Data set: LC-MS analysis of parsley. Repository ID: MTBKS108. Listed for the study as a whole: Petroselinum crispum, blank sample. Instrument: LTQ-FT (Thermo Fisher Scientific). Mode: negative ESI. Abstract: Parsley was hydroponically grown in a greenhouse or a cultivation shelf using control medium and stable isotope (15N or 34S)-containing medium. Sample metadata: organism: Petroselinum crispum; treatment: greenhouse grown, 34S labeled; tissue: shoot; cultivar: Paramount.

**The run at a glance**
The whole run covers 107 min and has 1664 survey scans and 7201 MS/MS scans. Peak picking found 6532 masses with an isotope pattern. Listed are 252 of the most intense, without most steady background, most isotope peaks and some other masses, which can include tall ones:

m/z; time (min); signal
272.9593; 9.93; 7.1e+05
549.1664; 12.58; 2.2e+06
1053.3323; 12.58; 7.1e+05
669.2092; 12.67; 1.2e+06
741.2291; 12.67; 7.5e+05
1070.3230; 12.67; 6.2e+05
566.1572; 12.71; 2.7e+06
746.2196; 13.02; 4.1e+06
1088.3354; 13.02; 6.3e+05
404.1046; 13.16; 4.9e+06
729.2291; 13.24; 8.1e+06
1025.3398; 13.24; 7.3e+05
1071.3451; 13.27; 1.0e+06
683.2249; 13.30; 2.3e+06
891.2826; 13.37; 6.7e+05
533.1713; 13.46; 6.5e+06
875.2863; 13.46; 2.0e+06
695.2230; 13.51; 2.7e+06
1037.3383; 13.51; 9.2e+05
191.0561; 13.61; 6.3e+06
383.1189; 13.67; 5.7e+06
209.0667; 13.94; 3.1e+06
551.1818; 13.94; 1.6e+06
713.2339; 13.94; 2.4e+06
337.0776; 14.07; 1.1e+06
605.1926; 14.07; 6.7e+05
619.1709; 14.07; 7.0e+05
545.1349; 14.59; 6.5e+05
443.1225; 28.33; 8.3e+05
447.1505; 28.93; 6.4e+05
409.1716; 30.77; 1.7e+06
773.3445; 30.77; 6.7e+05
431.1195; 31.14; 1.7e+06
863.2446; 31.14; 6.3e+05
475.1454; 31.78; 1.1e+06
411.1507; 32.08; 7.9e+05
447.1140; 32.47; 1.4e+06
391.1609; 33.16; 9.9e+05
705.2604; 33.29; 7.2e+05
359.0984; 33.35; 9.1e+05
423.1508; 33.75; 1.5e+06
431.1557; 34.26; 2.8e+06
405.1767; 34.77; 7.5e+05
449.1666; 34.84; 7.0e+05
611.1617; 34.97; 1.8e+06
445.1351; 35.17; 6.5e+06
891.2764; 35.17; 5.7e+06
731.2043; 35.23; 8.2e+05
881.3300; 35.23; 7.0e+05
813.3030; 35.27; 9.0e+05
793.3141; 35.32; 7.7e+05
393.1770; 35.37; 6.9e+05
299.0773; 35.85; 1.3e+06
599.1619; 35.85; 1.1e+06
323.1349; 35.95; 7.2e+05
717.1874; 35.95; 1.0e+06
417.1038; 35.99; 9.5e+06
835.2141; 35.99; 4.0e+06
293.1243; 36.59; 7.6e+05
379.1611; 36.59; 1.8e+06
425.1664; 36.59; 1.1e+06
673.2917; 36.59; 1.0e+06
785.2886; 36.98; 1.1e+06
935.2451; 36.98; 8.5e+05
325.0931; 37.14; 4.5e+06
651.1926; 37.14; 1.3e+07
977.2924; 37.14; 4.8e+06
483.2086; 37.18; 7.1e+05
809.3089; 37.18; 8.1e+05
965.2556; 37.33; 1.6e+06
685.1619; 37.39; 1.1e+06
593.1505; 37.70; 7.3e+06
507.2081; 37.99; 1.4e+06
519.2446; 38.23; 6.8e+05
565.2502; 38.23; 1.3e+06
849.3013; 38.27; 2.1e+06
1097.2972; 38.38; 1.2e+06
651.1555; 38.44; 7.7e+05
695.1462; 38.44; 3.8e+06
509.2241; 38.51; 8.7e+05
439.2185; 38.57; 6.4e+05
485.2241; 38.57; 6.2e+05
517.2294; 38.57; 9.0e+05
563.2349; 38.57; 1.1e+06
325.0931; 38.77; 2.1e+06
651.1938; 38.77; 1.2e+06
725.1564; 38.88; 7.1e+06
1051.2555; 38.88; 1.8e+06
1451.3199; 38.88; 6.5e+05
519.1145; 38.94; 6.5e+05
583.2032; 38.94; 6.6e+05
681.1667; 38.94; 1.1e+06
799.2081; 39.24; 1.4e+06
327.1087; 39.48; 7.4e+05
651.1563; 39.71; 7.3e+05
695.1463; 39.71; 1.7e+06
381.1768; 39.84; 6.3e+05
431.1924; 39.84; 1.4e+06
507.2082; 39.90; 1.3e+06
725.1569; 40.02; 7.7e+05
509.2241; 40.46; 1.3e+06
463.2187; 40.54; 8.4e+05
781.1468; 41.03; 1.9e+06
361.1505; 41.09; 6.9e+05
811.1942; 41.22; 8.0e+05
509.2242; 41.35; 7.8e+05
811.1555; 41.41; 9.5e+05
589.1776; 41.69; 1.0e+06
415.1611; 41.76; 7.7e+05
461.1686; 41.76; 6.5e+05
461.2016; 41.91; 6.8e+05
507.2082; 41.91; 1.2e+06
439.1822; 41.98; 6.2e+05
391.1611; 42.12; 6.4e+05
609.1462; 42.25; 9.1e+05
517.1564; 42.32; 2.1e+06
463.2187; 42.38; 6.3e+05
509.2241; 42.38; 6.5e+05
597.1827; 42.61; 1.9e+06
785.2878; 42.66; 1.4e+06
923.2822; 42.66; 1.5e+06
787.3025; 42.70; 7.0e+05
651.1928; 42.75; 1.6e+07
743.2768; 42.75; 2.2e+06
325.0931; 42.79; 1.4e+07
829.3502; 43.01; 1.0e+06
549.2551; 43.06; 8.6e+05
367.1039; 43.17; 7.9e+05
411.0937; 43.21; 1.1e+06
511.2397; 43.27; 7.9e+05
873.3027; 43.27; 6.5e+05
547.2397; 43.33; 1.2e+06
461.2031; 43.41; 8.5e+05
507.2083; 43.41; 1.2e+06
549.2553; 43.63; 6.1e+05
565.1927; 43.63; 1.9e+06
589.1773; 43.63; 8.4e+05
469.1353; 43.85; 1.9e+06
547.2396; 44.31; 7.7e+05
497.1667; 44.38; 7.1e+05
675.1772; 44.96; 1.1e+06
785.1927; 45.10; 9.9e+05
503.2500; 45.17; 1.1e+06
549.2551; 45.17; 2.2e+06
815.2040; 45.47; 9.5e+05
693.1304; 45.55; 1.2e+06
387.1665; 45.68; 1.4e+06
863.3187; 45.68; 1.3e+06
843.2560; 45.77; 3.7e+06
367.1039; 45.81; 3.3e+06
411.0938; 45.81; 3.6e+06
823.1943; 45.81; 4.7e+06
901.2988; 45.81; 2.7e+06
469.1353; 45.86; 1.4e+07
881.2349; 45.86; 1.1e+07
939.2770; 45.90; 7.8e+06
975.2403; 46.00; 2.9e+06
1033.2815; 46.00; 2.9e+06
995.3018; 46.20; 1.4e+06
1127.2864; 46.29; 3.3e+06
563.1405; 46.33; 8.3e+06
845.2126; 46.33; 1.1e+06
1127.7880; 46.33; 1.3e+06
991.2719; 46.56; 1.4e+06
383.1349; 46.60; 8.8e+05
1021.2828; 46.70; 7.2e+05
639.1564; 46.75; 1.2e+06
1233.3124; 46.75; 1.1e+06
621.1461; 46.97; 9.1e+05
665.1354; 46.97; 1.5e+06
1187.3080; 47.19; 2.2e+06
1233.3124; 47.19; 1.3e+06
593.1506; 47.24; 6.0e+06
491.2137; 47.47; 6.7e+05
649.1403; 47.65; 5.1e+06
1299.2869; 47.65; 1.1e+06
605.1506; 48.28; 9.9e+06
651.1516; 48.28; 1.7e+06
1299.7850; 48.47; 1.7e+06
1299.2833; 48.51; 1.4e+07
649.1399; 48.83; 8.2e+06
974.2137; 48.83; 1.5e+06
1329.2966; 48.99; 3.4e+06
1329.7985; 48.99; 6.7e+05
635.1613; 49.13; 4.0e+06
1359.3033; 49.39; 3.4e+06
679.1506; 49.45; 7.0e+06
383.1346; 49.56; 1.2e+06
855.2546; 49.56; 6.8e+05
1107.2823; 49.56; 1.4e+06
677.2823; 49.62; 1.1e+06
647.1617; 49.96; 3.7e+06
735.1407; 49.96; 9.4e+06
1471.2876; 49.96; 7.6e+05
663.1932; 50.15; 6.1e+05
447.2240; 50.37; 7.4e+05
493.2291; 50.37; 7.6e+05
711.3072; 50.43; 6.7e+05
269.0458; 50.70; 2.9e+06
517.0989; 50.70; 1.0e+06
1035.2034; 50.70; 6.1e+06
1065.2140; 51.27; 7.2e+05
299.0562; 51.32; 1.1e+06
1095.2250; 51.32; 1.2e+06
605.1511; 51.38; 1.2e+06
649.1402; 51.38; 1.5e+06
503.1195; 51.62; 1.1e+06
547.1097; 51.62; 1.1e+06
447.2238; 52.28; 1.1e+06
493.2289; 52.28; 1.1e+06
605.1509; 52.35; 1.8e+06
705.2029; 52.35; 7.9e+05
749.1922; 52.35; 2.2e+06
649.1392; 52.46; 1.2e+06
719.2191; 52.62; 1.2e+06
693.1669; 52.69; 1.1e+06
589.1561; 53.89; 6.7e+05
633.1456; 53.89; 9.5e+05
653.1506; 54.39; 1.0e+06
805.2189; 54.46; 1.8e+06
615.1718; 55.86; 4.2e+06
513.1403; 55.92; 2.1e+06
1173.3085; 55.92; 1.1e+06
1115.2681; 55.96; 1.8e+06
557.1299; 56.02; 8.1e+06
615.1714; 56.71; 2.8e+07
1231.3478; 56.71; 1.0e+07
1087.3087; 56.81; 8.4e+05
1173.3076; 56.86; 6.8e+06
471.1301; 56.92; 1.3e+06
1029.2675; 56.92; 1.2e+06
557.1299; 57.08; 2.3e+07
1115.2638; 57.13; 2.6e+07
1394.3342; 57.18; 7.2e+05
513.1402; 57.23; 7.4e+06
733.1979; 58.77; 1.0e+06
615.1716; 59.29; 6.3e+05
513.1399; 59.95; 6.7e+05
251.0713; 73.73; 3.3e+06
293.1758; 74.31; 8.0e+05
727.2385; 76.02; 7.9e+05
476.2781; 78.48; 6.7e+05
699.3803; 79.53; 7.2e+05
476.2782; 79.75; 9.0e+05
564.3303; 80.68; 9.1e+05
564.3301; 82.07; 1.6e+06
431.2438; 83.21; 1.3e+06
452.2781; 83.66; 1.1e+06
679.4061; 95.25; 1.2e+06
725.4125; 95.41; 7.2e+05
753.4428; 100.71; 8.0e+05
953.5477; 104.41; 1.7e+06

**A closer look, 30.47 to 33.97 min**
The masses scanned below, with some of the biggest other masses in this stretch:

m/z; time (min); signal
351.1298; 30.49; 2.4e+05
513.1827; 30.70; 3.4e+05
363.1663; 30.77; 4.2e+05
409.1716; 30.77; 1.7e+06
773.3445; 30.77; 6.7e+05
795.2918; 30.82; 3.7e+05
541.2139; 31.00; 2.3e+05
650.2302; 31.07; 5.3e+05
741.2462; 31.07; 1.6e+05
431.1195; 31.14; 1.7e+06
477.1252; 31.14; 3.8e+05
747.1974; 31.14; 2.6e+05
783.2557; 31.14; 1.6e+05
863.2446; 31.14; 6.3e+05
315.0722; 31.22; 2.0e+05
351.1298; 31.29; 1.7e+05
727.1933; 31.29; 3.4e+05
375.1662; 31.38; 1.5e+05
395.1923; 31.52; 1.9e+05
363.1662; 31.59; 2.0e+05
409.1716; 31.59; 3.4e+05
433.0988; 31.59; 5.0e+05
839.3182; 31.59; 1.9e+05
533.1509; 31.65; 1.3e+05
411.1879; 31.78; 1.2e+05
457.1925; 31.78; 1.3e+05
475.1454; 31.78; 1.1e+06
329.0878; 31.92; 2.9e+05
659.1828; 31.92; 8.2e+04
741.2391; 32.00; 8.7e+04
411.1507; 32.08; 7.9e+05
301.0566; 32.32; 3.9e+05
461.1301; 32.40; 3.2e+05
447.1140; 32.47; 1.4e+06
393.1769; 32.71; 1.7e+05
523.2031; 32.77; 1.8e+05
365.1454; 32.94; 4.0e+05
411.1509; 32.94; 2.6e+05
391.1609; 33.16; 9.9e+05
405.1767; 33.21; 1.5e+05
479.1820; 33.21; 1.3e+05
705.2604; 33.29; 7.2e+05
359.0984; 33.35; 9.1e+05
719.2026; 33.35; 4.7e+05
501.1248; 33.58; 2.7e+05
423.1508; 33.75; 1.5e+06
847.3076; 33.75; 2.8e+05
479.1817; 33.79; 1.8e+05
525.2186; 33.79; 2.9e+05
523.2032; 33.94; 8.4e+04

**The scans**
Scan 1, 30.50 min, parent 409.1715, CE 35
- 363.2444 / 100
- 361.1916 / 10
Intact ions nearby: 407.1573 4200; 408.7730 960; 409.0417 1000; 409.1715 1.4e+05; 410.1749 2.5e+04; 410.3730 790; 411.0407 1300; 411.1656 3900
Tentative composition C17H29O11-. A better scan would help confirm this. Much of the strong signal is not assigned to this ion.

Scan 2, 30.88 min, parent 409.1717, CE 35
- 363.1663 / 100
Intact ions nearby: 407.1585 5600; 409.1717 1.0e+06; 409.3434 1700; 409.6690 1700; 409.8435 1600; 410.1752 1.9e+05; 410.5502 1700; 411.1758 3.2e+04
Composition C17H29O11-; not identified further.
Assigned peaks:
363.1663 = C16H27O9- (loss of CH2O2)

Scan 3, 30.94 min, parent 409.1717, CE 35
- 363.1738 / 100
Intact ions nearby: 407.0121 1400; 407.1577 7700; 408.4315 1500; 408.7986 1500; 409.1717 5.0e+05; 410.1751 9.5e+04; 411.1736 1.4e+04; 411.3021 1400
Tentative composition C17H29O11-. A better scan would help confirm this. Much of the strong signal is not assigned to this ion.

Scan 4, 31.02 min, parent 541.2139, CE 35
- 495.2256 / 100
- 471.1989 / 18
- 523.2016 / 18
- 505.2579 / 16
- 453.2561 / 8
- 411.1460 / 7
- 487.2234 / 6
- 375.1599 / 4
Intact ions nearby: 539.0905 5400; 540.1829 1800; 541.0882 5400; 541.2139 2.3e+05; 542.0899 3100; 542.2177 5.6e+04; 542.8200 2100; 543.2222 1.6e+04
Tentative composition C22H37O15-. A better scan would help confirm this. Much of the strong signal is not assigned to this ion.

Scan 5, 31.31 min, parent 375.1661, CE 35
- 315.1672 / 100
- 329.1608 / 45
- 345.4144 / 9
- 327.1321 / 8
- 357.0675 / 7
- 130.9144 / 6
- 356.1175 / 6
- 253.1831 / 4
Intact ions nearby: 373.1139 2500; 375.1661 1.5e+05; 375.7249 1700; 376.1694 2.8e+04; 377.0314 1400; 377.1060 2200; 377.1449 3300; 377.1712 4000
Tentative composition C17H27O9-.

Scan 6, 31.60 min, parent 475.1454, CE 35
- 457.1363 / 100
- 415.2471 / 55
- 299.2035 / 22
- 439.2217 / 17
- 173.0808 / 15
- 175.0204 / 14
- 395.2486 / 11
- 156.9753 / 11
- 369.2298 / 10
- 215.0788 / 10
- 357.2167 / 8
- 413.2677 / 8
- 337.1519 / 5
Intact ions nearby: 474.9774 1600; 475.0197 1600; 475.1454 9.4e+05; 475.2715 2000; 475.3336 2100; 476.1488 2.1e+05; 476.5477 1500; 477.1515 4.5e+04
Tentative composition C20H27O13-.

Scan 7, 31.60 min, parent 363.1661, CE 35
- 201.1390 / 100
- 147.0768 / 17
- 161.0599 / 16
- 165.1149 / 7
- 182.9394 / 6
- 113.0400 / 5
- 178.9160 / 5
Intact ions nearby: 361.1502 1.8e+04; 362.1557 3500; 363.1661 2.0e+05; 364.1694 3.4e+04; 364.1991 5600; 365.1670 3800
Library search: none. Ranked ion formulas (unconfirmed): C17H23N4O5- 0.10.

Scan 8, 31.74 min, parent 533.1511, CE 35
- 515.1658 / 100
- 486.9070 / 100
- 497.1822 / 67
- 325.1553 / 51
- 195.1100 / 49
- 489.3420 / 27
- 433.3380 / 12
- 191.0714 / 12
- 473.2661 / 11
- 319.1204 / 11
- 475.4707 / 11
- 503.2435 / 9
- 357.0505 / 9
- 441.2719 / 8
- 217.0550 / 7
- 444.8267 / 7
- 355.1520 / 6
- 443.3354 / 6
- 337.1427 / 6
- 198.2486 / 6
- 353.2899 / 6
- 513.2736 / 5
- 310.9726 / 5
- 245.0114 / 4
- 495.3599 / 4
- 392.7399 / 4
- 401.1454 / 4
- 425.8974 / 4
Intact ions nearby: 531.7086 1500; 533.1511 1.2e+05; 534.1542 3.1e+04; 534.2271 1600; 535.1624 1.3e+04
Tentative composition C22H29O15-. A better scan would help confirm this. Much of the strong signal is not assigned to this ion.

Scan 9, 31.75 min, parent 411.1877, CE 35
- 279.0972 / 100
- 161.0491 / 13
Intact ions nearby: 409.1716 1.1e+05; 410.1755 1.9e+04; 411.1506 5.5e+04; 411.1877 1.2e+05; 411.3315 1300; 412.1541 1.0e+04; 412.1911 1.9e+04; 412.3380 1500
Tentative composition C17H31O11-. A better scan would help confirm this. Much of the strong signal is not assigned to this ion.

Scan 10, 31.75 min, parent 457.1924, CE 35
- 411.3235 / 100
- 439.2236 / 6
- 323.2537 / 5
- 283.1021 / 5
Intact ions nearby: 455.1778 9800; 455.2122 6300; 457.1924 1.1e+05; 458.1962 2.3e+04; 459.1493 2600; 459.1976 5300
Tentative composition C18H33O13-. Another ion of the same compound would help confirm this. Much of the strong signal is not assigned to this ion.

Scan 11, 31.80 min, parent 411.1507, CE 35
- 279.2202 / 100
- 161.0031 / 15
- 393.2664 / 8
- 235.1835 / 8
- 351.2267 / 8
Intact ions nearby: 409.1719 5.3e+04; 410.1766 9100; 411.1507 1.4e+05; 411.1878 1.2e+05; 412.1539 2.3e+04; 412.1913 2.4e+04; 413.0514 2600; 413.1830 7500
Tentative composition C16H27O12-. A better scan would help confirm this. Much of the strong signal is not assigned to this ion.

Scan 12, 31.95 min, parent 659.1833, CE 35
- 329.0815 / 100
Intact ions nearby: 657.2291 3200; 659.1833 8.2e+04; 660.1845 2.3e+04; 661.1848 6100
Tentative composition C28H35O18-.
Assigned peaks:
329.0815 = C21H13O4-

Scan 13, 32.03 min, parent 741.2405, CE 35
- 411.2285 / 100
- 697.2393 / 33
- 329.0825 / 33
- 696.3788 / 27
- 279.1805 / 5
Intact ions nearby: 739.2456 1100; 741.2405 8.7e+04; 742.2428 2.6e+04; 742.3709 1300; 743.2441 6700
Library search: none. Ranked ion formulas (unconfirmed): C38H37N4O12- 0.13.

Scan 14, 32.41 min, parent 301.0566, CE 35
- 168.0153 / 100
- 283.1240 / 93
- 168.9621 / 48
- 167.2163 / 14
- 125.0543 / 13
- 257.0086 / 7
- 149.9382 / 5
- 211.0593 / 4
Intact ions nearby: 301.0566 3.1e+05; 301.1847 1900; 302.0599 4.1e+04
Composition C12H13O9-; not identified further. A better scan would help confirm this. Much of the strong signal is not assigned to this ion.

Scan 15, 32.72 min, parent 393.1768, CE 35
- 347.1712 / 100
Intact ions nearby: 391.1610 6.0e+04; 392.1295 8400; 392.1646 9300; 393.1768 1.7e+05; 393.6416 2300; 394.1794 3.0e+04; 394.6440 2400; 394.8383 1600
Tentative composition C17H29O10-.
Assigned peaks:
347.1712 = C16H27O8- (loss of CH2O2)

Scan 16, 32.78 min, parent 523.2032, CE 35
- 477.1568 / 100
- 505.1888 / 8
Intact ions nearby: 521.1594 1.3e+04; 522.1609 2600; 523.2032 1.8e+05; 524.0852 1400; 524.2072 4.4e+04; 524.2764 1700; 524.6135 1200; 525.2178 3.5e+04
Tentative composition C22H35O14-. A better scan would help confirm this.

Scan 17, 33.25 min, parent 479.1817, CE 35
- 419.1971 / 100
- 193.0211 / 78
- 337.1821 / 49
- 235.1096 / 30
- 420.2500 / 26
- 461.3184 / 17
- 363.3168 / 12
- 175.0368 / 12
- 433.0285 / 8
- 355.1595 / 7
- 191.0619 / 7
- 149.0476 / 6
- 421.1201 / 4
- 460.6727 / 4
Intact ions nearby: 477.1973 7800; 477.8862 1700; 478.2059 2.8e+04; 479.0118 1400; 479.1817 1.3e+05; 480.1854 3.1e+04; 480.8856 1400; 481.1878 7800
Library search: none. Ranked ion formulas (unconfirmed): C18H31N4O9S- 0.21.

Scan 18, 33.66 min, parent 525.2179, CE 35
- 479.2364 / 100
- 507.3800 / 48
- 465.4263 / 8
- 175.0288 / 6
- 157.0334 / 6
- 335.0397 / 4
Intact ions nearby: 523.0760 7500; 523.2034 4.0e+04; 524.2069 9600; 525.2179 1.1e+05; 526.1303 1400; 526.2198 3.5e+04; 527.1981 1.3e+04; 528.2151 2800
Tentative composition C22H37O14-. A better scan would help confirm this. Much of the strong signal is not assigned to this ion.

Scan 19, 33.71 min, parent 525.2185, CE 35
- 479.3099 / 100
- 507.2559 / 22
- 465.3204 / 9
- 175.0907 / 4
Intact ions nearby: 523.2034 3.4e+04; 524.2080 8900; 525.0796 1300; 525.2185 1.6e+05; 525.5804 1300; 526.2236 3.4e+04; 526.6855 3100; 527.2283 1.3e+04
Tentative composition C22H37O14-. A better scan would help confirm this. Much of the strong signal is not assigned to this ion.

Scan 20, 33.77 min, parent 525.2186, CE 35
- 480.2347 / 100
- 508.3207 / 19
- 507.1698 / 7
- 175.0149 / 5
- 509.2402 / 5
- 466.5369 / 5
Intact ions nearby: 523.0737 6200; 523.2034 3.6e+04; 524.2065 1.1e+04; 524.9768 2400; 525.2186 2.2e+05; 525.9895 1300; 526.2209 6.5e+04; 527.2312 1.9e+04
Tentative composition C22H37O14-. A better scan would help confirm this. Much of the strong signal is not assigned to this ion.

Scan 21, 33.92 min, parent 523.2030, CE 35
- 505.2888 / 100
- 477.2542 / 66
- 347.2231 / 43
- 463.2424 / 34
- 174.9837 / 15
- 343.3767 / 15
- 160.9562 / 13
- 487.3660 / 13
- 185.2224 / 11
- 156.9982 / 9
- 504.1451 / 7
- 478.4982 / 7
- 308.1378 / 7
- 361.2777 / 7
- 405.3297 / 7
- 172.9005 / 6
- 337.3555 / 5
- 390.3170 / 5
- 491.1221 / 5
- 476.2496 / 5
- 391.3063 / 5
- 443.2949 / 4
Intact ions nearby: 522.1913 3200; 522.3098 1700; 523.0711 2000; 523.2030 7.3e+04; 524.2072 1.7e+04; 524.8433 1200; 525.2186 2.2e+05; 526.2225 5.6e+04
Tentative composition C22H35O14-. A better scan would help confirm this. Much of the strong signal is not assigned to this ion.

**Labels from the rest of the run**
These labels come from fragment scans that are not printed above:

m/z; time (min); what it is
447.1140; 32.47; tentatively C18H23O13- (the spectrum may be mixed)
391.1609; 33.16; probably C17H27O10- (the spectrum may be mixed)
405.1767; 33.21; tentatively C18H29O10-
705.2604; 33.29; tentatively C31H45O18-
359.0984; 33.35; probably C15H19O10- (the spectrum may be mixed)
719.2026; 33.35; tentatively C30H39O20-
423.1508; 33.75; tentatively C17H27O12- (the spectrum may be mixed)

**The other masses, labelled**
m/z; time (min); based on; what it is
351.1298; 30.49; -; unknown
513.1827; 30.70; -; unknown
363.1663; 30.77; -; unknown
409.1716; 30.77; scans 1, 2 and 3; tentatively C17H29O11- (the spectrum may be mixed)
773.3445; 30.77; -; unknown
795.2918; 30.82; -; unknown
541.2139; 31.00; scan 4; tentatively C22H37O15- (the spectrum may be mixed)
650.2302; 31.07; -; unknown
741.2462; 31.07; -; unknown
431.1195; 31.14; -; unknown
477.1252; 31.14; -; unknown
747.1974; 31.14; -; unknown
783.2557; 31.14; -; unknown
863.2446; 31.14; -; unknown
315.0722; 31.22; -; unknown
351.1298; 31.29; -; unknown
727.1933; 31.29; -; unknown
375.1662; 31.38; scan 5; tentatively C17H27O9-
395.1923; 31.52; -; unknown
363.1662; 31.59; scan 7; unknown
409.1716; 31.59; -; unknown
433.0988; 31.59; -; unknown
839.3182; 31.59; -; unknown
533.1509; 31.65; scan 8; tentatively C22H29O15- (the spectrum may be mixed)
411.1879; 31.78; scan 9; tentatively C17H31O11- (the spectrum may be mixed)
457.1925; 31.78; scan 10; tentatively C18H33O13- (the spectrum may be mixed)
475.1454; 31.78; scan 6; tentatively C20H27O13-
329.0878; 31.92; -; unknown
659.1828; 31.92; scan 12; tentatively C28H35O18-
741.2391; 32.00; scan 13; unknown
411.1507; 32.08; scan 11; tentatively C16H27O12- (the spectrum may be mixed)
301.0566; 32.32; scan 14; probably C12H13O9- (the spectrum may be mixed)
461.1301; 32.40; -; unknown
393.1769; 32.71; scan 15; tentatively C17H29O10-
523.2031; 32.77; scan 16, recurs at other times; tentatively C22H35O14- (perhaps background, or a peak's tail)
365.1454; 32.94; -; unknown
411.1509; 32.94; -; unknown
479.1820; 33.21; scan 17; unknown
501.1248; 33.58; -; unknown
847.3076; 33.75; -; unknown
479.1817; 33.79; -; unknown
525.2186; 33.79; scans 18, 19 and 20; tentatively C22H37O14- (the spectrum may be mixed)
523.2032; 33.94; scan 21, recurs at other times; tentatively C22H35O14- (the spectrum may be mixed) (perhaps background, or a peak's tail)